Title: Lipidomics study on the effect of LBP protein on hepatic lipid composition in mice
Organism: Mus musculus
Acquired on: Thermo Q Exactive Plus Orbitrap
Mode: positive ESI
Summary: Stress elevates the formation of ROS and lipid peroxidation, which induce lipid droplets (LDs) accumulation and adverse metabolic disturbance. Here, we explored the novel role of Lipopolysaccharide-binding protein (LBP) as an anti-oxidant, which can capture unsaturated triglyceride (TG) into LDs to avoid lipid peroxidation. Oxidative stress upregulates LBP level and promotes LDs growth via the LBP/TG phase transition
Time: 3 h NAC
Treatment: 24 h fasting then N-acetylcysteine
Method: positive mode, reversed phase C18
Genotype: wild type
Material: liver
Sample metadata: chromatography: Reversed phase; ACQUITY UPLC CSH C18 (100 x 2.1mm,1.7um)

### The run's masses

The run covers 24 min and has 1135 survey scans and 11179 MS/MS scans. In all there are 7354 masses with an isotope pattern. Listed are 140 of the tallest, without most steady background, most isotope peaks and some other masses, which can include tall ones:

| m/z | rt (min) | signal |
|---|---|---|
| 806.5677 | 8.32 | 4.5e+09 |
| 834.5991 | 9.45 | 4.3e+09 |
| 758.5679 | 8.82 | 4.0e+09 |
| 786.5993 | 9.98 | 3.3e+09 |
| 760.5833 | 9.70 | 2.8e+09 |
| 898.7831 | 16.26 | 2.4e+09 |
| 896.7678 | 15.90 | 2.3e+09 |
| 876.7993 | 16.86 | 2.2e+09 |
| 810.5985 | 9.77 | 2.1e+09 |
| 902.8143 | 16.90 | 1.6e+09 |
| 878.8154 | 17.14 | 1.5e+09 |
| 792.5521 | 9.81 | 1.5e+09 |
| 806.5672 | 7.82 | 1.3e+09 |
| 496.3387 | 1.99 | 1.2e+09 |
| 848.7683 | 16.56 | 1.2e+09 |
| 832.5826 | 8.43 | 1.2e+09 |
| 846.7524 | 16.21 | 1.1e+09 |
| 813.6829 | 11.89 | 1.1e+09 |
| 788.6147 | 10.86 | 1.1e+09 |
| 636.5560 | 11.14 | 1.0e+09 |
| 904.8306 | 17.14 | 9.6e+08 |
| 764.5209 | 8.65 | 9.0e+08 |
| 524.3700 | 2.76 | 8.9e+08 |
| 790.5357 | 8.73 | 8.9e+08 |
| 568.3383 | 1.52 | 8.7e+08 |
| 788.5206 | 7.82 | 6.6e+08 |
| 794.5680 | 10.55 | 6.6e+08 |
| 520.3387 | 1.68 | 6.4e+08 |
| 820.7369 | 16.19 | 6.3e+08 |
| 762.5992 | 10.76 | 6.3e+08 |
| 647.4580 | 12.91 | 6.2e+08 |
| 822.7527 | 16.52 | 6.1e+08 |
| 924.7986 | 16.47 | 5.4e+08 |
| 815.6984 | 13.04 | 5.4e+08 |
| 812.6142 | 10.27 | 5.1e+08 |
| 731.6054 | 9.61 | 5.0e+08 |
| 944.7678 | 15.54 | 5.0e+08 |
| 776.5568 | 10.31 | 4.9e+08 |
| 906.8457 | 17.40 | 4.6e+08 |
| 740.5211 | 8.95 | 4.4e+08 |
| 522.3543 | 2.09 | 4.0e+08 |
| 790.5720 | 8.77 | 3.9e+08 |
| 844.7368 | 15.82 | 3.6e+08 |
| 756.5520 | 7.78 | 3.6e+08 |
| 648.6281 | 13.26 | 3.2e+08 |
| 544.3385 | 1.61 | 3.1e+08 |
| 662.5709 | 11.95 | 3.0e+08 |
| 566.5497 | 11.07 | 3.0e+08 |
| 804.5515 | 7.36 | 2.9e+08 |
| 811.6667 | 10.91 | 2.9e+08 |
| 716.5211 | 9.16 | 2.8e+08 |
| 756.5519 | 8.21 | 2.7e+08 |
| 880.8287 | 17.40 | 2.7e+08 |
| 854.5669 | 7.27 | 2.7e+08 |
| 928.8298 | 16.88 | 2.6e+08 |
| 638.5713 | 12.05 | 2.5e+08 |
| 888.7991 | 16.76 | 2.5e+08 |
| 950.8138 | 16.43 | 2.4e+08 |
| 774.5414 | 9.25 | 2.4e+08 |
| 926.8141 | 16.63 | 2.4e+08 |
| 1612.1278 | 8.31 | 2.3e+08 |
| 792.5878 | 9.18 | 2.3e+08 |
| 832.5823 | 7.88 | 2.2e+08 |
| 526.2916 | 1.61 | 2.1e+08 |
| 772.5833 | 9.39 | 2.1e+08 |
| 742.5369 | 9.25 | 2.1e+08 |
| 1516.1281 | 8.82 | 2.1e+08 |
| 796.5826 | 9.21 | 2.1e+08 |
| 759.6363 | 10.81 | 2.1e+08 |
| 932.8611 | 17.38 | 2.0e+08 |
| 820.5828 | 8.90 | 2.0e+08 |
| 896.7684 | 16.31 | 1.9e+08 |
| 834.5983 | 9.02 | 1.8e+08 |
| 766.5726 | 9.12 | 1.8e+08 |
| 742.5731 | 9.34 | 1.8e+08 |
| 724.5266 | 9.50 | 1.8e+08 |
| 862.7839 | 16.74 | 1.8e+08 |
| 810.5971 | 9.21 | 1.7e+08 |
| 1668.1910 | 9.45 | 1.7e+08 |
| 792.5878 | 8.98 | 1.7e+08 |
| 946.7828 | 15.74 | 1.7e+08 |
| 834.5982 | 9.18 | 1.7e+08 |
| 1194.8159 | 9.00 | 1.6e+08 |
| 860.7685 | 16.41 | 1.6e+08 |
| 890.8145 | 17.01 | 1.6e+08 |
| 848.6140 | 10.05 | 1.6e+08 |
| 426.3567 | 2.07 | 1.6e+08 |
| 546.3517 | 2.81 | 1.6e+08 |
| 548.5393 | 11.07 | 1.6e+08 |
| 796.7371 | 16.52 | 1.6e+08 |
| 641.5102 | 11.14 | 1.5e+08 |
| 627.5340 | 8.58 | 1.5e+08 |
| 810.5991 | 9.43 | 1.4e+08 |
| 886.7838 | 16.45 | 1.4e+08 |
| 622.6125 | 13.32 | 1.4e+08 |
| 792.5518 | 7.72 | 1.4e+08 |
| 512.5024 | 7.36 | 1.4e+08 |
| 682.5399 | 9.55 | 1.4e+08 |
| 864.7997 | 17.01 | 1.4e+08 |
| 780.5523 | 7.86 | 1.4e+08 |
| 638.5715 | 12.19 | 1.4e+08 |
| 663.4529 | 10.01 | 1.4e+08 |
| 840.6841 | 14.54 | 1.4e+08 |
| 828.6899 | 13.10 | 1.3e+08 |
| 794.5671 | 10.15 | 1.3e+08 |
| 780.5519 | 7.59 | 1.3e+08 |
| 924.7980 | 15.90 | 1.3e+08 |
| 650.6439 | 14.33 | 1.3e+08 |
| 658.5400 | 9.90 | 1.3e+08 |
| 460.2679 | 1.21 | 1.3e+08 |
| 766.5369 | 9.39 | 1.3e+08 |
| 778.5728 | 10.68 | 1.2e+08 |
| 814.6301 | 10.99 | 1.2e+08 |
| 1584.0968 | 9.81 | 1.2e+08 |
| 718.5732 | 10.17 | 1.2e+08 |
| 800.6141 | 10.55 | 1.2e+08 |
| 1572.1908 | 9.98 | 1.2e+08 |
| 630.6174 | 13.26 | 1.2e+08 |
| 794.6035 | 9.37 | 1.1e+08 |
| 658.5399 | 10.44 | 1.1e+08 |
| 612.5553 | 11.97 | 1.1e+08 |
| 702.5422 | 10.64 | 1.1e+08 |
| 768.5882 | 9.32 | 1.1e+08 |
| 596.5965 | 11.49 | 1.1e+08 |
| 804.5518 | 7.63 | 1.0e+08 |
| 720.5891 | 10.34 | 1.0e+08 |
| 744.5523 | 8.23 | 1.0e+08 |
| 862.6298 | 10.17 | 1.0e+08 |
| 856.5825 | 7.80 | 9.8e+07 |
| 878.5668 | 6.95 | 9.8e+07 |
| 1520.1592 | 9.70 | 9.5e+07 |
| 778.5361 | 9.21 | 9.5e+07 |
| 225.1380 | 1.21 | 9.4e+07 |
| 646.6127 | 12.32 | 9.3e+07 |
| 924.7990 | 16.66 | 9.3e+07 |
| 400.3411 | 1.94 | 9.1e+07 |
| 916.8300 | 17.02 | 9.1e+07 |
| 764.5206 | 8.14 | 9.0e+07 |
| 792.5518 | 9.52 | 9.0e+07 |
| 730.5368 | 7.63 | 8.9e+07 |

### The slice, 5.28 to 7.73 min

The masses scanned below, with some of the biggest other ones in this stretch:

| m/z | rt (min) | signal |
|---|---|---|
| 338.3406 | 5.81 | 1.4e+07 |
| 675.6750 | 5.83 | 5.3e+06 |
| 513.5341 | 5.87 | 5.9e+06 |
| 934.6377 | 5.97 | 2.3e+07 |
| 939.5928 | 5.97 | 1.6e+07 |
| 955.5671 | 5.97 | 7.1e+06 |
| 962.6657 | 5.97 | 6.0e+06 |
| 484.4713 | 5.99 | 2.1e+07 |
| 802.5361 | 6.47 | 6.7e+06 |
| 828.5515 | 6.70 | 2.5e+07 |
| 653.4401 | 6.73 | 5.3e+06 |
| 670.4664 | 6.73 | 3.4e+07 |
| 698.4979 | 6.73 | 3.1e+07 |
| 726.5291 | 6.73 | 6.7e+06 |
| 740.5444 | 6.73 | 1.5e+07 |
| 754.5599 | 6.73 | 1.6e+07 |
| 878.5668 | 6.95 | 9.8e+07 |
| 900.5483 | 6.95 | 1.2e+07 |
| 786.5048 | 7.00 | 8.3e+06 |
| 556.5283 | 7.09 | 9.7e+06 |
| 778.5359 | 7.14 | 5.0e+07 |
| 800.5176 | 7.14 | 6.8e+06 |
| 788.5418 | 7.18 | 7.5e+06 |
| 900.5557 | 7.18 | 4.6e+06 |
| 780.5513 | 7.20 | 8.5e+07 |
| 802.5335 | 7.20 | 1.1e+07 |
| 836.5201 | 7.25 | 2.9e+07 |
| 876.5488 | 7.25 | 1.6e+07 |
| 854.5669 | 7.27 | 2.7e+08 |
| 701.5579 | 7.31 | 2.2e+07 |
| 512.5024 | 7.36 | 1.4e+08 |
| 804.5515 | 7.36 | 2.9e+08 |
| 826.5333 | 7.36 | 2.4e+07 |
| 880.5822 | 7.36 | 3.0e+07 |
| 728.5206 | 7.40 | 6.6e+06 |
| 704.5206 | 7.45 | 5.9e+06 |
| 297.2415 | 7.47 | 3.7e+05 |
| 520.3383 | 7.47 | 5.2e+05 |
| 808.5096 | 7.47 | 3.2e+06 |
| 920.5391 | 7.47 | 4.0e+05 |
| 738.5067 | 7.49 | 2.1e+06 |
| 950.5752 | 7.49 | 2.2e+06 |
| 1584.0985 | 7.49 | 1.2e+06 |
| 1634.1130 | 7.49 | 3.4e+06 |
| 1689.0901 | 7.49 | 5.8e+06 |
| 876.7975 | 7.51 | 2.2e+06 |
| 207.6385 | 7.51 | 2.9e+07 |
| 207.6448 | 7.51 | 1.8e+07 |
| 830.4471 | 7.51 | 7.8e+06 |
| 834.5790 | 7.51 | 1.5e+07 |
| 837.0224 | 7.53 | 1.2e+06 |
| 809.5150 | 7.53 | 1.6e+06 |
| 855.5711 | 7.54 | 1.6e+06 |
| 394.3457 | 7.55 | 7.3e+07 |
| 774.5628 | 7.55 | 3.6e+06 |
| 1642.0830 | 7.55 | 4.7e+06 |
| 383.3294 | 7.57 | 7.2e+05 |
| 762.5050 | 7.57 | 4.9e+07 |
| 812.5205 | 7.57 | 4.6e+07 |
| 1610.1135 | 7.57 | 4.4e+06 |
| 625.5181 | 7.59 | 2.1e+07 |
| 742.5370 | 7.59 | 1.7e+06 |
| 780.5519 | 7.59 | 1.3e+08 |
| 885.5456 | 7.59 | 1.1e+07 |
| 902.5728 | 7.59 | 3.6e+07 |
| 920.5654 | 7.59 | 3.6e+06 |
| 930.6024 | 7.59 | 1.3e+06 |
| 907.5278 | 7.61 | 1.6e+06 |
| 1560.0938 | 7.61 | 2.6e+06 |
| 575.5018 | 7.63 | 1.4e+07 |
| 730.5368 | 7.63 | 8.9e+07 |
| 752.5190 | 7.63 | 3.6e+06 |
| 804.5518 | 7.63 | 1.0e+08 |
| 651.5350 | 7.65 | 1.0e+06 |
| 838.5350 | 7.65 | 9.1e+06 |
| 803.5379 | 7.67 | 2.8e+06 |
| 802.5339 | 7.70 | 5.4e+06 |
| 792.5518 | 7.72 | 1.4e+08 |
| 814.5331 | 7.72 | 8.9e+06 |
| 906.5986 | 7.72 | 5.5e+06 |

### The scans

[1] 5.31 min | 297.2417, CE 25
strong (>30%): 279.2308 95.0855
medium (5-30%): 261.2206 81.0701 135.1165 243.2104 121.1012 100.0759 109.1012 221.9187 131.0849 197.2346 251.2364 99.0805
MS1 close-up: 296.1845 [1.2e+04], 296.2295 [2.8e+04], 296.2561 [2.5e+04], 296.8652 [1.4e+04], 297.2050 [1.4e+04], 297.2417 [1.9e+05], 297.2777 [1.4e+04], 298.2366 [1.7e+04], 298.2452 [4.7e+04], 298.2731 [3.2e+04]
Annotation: Ion formula C18H33O3+; adduct and structure open.
Peaks:
- 81.0701 = C6H9+
- 95.0855 = C7H11+
- 99.0805 = C6H11O+
- 109.1012 = C8H13+
- 121.1012 = C9H13+
- 131.0849 = C10H11+
- 135.1165 = C10H15+
- 243.2104 = C18H27+ (loss of 3 H2O)
- 251.2364 = C17H31O+ (loss of CH2O2)
- 261.2206 = C18H29O+ (loss of 2 H2O)

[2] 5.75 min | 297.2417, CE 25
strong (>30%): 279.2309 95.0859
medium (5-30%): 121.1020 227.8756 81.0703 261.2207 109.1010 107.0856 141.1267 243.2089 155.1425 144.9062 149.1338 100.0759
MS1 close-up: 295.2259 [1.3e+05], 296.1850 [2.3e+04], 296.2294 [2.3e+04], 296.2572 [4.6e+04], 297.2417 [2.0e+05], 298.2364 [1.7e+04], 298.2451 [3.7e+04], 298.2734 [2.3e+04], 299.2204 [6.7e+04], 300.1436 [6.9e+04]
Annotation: Ion formula C18H33O3+; adduct and structure open. A better scan would help confirm this.

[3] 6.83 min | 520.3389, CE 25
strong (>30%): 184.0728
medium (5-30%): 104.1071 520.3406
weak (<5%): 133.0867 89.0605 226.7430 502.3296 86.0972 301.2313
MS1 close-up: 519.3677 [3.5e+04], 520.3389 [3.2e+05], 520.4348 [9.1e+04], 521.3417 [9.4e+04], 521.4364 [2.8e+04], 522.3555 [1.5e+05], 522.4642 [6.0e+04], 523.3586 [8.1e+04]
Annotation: Lipid: LPC 18:2 (C26H50NO7P, [M+H]+).
Peaks:
- 104.1071 = C5H14NO+
- 184.0728 = C5H15NO4P+
- 502.3296 = C26H49NO6P+ (loss of H2O)
- 520.3406 = C26H51NO7P+ precursor

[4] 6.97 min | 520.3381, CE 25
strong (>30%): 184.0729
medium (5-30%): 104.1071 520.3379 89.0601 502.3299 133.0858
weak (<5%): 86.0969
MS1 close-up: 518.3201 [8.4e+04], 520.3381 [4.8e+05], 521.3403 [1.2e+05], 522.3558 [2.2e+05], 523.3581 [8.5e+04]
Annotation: Level 3: LPC 18:2 | C26H50NO7P | [M+H]+. The chain is known only by its carbons and double bonds.
Peaks:
- 86.0969 = C5H12N+
- 104.1071 = C5H14NO+
- 184.0729 = C5H15NO4P+
- 502.3299 = C26H49NO6P+ (loss of H2O)
- 520.3379 = C26H51NO7P+ precursor

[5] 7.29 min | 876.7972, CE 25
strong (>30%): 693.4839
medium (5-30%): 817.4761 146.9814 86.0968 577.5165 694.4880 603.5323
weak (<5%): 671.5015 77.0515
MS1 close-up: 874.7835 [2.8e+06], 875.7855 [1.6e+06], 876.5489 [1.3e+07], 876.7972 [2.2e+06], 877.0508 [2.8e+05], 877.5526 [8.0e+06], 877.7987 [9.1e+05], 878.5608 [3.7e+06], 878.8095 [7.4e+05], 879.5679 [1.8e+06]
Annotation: Ion formula C55H106NO6+; adduct and structure open. A better scan would help confirm this. Much of the strong signal is not assigned to this ion. The spectrum may be mixed.

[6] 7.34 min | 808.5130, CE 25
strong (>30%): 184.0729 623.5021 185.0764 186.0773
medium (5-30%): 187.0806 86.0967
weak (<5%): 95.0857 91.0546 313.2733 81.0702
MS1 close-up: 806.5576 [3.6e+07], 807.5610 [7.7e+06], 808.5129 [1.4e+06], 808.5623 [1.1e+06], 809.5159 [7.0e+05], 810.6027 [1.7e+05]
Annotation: Lipid: PS 38:6 (C44H74NO10P, [M+H]+). Sum composition; the individual chains are not resolved.
Peaks:
- 95.0857 = C7H11+

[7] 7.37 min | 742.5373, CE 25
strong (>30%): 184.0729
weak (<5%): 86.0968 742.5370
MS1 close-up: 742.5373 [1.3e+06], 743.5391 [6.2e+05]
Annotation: Ion C41H77NO8P+, likely [M+H]+ of C41H76NO8P; structure open.
Peaks:
- 86.0968 = C5H12N+
- 184.0729 = C5H15NO4P+
- 742.5370 = C41H77NO8P+ precursor

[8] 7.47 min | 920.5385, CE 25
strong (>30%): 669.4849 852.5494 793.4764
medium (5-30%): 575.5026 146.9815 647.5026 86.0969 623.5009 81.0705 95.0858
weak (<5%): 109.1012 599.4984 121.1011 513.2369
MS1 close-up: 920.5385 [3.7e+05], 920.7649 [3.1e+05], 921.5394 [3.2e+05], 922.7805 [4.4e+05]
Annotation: Low-mass fragments fit 95.0858 C7H11+, 86.0969 C5H12N+, 81.0705 C6H9+.

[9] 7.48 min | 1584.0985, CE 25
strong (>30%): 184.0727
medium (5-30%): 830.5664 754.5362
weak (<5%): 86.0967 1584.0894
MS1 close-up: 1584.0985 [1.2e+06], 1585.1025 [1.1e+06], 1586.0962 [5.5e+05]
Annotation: Tentative composition C90H157N2O16P2+.
Peaks:
- 86.0967 = C5H12N+
- 184.0727 = C5H15NO4P+
- 1584.0894 = C90H157N2O16P2+ precursor

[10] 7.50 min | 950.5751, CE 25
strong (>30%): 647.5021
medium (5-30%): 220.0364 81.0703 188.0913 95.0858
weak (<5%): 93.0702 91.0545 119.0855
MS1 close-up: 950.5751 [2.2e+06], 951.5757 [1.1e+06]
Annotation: Low-mass fragments fit 95.0858 C7H11+, 81.0703 C6H9+.

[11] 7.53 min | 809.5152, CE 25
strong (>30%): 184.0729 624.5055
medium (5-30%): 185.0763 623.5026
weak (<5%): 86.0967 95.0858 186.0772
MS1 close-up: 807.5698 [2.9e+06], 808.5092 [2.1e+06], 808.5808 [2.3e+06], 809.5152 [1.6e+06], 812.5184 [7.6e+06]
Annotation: Lipid PS 38:6 (C44H74NO10P, [M+H]+); chains and positions are not fixed. What was isolated is the M+1 isotope of that ion.

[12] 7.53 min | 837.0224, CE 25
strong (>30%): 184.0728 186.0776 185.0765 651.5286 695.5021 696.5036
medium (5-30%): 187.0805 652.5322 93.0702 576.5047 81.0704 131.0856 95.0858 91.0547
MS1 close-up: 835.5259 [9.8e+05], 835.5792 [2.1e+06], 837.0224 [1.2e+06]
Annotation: Low-mass fragments fit 131.0856 C10H11+, 95.0858 C7H11+, 93.0702 C7H9+, 91.0547 C7H7+, 81.0704 C6H9+.

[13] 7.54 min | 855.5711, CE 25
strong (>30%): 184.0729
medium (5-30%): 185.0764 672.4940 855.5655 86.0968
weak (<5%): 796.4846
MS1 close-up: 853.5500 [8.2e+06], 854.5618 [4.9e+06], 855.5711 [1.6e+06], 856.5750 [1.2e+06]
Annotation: Likely the lipid PC 42:10 (C50H80NO8P, [M+H]+). What was isolated is the M+1 isotope of that ion.

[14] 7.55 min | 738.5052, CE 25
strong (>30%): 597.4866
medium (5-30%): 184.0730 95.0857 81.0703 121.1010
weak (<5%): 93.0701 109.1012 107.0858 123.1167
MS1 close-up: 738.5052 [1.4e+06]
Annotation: Ion formula C41H73NO8P+; adduct and structure open.

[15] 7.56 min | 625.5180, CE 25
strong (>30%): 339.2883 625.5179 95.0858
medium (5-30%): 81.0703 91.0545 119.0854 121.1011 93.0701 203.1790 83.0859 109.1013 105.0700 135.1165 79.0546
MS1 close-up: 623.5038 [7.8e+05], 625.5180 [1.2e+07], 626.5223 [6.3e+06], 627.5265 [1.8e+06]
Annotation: Ion formula C41H69O4+; adduct and structure open.
Peaks:
- 79.0546 = C6H7+
- 81.0703 = C6H9+
- 83.0859 = C6H11+
- 91.0545 = C7H7+
- 93.0701 = C7H9+
- 95.0858 = C7H11+
- 105.0700 = C8H9+
- 109.1013 = C8H13+
- 119.0854 = C9H11+
- 121.1011 = C9H13+
- 135.1165 = C10H15+
- 203.1790 = C15H23+
- 625.5179 = C41H69O4+ precursor

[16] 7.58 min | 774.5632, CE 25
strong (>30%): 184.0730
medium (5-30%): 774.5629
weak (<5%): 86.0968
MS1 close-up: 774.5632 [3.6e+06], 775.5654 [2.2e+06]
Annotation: Likely the lipid PC 34:2;O (C42H80NO9P, [M+H]+).
Peaks:
- 184.0730 = C5H15NO4P+
- 774.5629 = C42H81NO9P+ precursor

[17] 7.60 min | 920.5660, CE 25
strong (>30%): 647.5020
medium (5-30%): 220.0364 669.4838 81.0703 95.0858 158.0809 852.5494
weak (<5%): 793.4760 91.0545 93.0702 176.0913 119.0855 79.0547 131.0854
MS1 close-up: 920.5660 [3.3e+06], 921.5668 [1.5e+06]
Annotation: Low-mass fragments fit 95.0858 C7H11+, 81.0703 C6H9+.

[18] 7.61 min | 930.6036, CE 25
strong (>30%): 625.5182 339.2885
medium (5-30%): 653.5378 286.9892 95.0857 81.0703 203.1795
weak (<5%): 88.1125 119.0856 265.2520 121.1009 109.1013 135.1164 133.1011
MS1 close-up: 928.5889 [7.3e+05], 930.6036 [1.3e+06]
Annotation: A weak lead: PI 40:5, C49H85O13P, [M+NH4]+.
Peaks:
- 81.0703 = C6H9+
- 95.0857 = C7H11+
- 119.0856 = C9H11+
- 121.1009 = C9H13+
- 203.1795 = C15H23+
- 265.2520 = C18H33O+
- 339.2885 = C21H39O3+
- 653.5378 = C39H73O7+

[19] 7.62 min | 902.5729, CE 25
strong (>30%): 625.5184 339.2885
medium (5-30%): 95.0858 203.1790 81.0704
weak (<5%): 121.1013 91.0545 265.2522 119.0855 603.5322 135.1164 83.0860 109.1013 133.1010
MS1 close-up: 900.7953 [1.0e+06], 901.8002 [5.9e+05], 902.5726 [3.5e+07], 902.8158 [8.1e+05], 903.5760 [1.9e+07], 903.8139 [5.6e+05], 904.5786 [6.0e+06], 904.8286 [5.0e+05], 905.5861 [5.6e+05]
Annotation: Lipid: PI 38:5 (C47H81O13P, [M+NH4]+). Sum composition; the individual chains are not resolved.
Peaks:
- 81.0704 = C6H9+
- 95.0858 = C7H11+
- 121.1013 = C9H13+
- 203.1790 = C15H23+
- 339.2885 = C21H39O3+

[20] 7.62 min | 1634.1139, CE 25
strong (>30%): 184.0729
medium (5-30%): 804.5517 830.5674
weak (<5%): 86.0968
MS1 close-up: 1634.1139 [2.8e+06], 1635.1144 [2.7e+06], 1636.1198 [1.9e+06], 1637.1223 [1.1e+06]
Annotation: Likely the lipid PC 38:6 (C46H80NO8P, [2M+Na]+). Another ion of the same compound would help confirm this.
Peaks:
- 86.0968 = C5H12N+

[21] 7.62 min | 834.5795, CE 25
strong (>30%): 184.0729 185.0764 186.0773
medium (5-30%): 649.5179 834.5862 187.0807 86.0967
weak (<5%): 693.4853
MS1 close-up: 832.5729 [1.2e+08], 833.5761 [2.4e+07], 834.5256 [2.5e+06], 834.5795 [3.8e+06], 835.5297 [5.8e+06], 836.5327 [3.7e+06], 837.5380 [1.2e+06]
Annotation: Likely the lipid PC 36:2;O3 (C44H84NO11P, [M+H]+).
Peaks:
- 86.0967 = C5H12N+
- 184.0729 = C5H15NO4P+
- 186.0773 = C8H12NO4+
- 834.5862 = C44H85NO11P+ precursor

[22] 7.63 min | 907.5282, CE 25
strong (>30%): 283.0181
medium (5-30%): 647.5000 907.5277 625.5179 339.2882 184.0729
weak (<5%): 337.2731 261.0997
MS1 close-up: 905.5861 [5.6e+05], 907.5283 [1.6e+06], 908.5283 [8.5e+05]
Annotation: Elutes with scan 19, and together they fit one molecule, C47H81O13P, as [M+NH4]+ there and [M+Na]+ here. That would make the ion C47H81NaO13P+.

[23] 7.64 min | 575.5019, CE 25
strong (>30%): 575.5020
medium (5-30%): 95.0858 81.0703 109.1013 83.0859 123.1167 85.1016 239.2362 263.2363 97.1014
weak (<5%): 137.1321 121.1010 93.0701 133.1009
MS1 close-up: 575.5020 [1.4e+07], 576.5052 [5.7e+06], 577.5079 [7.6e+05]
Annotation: Ion C37H67O4+, likely [M+H-H2O]+ of C37H68O5; structure open. Class: Glycerolipids.
Peaks:
- 81.0703 = C6H9+
- 83.0859 = C6H11+
- 85.1016 = C6H13+
- 93.0701 = C7H9+
- 95.0858 = C7H11+
- 97.1014 = C7H13+
- 109.1013 = C8H13+
- 121.1010 = C9H13+
- 123.1167 = C9H15+
- 133.1009 = C10H13+
- 137.1321 = C10H17+
- 263.2363 = C18H31O+
- 575.5020 = C37H67O4+ precursor

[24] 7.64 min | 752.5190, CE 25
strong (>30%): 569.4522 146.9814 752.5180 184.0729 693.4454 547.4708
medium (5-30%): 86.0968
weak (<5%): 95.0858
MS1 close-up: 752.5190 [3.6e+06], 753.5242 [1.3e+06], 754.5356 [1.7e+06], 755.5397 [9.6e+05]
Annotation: Ion formula C40H76NNaO8P+; adduct and structure open.
Peaks:
- 86.0968 = C5H12N+
- 146.9814 = C2H5NaO4P+
- 693.4454 = C37H67NaO8P+ (loss of C3H9N)
- 752.5180 = C40H76NNaO8P+ precursor

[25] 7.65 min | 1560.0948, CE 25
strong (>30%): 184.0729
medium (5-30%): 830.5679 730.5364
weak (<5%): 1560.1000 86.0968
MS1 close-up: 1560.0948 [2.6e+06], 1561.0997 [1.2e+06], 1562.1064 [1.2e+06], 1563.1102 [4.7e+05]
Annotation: Lipid PC 36:5 (C44H78NO8P, [2M+H]+); chains and positions are not fixed. Another ion of the same compound would help confirm this.
Peaks:
- 184.0729 = C5H15NO4P+
- 1560.1000 = C88H157N2O16P2+ precursor

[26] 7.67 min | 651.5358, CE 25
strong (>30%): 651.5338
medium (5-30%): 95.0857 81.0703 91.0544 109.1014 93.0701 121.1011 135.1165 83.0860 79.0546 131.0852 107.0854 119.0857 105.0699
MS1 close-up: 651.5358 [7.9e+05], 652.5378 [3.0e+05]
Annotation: Ion C43H71O4+, likely [M+H-H2O]+ of C43H72O5; structure open. Class: Glycerolipids.
Peaks:
- 79.0546 = C6H7+
- 81.0703 = C6H9+
- 83.0860 = C6H11+
- 91.0544 = C7H7+
- 93.0701 = C7H9+
- 95.0857 = C7H11+
- 105.0699 = C8H9+
- 107.0854 = C8H11+
- 109.1014 = C8H13+
- 119.0857 = C9H11+
- 121.1011 = C9H13+
- 131.0852 = C10H11+
- 135.1165 = C10H15+
- 651.5338 = C43H71O4+ precursor

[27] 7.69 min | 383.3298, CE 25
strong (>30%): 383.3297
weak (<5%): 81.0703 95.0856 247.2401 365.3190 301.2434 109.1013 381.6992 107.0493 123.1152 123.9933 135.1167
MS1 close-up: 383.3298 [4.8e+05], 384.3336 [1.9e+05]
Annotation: Ion formula C27H43O+; adduct and structure open. Class: Steroids and steroid derivatives. A better scan would help confirm this.
Possible structures (probability):
- 3,5-cholestadien-7-one, CC(C)CCCC(C)C1CCC2C3C(=O)C=C4C=CCCC4(C)C3CCC12C as [M+H]+ 0.43
- 7-Oxocholesterol, CC(C)CCCC(C)C1CCC2C3C(=O)C=C4CC(O)CCC4(C)C3CCC12C as [M+H-H2O]+ 0.12
- CC(C)CCCC(C)C1CCC2C3C(C=O)=C4C=CCCC4(C)C3CCC12C as [M+H]+ 0.07
- CC1=C(C#CC2=CCCC3(C)C2CCC3C(C)CCCC(C)C)CC(O)CC1 as [M+H]+ 0.05
- CC(C)CCCC(C)C1CCC2C3CC(=O)C4=CC=CCC4(C)C3CCC12C as [M+H]+ 0.03
- none of these 0.30
Peaks:
- 81.0703 = C6H9+
- 95.0856 = C7H11+
- 107.0493 = C7H7O+
- 109.1013 = C8H13+
- 135.1167 = C10H15+
- 383.3297 = C27H43O+ precursor

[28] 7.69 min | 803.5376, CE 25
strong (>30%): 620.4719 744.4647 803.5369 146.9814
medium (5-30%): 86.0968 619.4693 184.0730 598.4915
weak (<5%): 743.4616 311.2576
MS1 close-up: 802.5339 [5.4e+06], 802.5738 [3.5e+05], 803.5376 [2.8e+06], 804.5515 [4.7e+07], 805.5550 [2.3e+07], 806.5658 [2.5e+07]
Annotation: Likely the lipid PC 36:5 (C44H78NO8P, [M+Na]+). What was isolated is the M+1 isotope of that ion.

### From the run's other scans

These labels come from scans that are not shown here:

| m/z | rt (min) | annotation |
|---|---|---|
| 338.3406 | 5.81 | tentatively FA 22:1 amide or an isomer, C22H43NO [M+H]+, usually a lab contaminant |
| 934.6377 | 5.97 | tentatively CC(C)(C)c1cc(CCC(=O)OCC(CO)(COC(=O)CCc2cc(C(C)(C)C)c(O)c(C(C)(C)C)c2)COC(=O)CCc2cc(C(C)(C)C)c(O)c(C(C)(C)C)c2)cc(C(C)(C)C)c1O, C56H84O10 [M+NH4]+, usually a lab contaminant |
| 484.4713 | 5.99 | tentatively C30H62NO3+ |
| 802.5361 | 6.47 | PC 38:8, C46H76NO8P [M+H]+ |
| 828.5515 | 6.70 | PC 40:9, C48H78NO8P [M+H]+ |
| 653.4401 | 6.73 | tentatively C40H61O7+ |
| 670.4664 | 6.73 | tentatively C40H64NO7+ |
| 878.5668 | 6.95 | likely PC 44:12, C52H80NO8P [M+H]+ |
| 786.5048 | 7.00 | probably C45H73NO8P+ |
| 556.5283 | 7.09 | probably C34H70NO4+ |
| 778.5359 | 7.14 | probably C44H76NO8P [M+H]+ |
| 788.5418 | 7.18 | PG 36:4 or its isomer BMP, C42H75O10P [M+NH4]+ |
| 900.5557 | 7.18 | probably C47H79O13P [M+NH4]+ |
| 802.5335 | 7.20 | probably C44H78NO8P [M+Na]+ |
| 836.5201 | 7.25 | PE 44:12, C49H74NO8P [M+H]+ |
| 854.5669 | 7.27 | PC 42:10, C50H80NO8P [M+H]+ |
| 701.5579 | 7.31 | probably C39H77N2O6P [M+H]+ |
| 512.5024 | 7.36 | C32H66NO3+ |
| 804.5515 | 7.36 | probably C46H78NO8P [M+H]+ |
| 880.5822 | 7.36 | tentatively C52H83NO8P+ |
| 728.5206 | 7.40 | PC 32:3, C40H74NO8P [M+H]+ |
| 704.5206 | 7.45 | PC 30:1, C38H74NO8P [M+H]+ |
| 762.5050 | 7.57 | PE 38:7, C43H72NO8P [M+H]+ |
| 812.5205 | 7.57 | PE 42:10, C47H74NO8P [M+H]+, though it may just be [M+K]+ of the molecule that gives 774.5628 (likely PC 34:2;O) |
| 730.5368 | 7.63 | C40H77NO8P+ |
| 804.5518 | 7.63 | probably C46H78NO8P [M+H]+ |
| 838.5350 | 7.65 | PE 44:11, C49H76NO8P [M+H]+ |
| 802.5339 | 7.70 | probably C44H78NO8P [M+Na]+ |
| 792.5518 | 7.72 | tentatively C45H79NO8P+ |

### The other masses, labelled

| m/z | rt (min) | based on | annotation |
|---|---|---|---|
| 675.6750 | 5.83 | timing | probably [2M+H]+ of the molecule that gives 338.3406 (tentatively FA 22:1 amide or an isomer), usually a lab contaminant |
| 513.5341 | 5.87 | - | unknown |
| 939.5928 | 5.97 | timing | probably [M+Na]+ of the molecule that gives 934.6377 (C56H84O10), usually a lab contaminant |
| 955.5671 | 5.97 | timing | probably [M+K]+ of the molecule that gives 934.6377 (C56H84O10), usually a lab contaminant |
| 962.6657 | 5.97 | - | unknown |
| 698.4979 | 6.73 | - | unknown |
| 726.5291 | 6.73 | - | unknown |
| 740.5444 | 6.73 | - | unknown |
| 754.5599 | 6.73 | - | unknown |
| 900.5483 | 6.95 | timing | probably [M+Na]+ of the molecule that gives 878.5668 (likely PC 44:12) |
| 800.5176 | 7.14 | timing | probably [M+Na]+ of the molecule that gives 778.5359 (C44H76NO8P) |
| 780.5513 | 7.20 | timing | probably [M+H]+ of the molecule that gives 802.5335 (C44H78NO8P) |
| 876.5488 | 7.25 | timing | probably [M+Na]+ of the molecule that gives 854.5669 (PC 42:10) |
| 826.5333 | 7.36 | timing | probably [M+Na]+ of the molecule that gives 804.5515 (C46H78NO8P) |
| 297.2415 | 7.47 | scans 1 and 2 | C18H33O3+ |
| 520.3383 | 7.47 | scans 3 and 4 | LPC 18:2, C26H50NO7P [M+H]+ |
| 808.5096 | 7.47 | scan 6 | PS 38:6, C44H74NO10P [M+H]+ |
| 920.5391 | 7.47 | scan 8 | unknown |
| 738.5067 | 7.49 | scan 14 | probably C41H73NO8P+ |
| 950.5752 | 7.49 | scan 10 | unknown |
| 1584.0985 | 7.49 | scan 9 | tentatively C90H157N2O16P2+ |
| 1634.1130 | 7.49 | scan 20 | likely PC 38:6, C46H80NO8P [2M+Na]+ |
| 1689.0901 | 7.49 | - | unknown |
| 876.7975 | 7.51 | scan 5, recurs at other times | probably C55H106NO6+ (the spectrum may be mixed) (perhaps background, or a peak's tail) |
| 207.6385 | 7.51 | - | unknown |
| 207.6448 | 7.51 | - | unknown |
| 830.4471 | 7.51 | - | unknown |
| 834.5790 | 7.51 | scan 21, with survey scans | probably an isotope peak of 830.5672, and not the ion that its scan alone suggests |
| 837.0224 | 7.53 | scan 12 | unknown |
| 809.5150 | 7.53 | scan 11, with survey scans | probably an isotope peak of 808.5096 |
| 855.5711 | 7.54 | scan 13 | perhaps an isotope peak of C50H81NO8P+ |
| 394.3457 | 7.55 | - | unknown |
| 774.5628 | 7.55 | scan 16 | likely PC 34:2;O, C42H80NO9P [M+H]+ |
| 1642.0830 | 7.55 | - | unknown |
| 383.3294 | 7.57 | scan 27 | probably C27H43O+ |
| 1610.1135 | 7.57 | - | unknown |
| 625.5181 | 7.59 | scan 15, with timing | C41H69O4+, probably an in-source fragment of the molecule that gives 902.5728 (PI 38:5) |
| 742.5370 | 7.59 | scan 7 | probably C41H76NO8P [M+H]+ |
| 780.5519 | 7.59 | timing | probably [M+H]+ of the molecule that gives 1560.0938 (likely PC 36:5) |
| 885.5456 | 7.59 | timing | probably [M+H]+ of the molecule that gives 902.5728 (PI 38:5) |
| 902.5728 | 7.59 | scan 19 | PI 38:5, C47H81O13P [M+NH4]+ |
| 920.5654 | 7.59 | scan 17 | unknown |
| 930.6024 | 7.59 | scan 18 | tentatively PI 40:5, C49H85O13P [M+NH4]+ |
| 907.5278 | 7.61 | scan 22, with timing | probably [M+Na]+ of the molecule that gives 902.5728 (PI 38:5) |
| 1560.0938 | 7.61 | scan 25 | likely PC 36:5, C44H78NO8P [2M+H]+ |
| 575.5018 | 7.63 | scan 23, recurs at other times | probably C37H68O5 [M+H-H2O]+ (perhaps background, or a peak's tail) |
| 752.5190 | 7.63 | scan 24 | C40H76NNaO8P+ |
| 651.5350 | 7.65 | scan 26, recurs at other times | probably C43H72O5 [M+H-H2O]+ (perhaps background, or a peak's tail) |
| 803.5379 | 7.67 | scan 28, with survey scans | probably an isotope peak of 802.5339 |
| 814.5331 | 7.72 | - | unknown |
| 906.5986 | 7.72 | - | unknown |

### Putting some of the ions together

- At 5.81 min, 2 masses probably come from one molecule, tentatively FA 22:1 amide or an isomer (C22H43NO), usually a lab contaminant: 338.3406 [M+H]+ and 675.6750 [2M+H]+.
- At 5.97 min, 3 masses probably come from one molecule, tentatively CC(C)(C)c1cc(CCC(=O)OCC(CO)(COC(=O)CCc2cc(C(C)(C)C)c(O)c(C(C)(C)C)c2)COC(=O)CCc2cc(C(C)(C)C)c(O)c(C(C)(C)C)c2)cc(C(C)(C)C)c1O (C56H84O10), usually a lab contaminant: 934.6377 [M+NH4]+, 939.5928 [M+Na]+ and 955.5671 [M+K]+.
- At 6.95 min, 2 masses probably come from one molecule, likely PC 44:12 (C52H80NO8P): 878.5668 [M+H]+ and 900.5483 [M+Na]+.
- At 7.14 min, 2 masses probably come from one molecule, C44H76NO8P: 778.5359 [M+H]+ and 800.5176 [M+Na]+.
- At 7.20 min, 2 masses probably come from one molecule, C44H78NO8P: 802.5335 [M+Na]+ and 780.5513 [M+H]+.
- At 7.27 min, 2 masses probably come from one molecule, PC 42:10 (C50H80NO8P): 854.5669 [M+H]+ and 876.5488 [M+Na]+.
- At 7.36 min, 2 masses probably come from one molecule, C46H78NO8P: 804.5515 [M+H]+ and 826.5333 [M+Na]+.
- At 7.59 min, 4 masses probably come from one molecule, PI 38:5 (C47H81O13P): 902.5728 [M+NH4]+, 885.5456 [M+H]+, 907.5278 [M+Na]+ and 625.5181 fragment.
- At 7.61 min, 2 masses probably come from one molecule, likely PC 36:5 (C44H78NO8P): 1560.0938 [2M+H]+ and 780.5519 [M+H]+.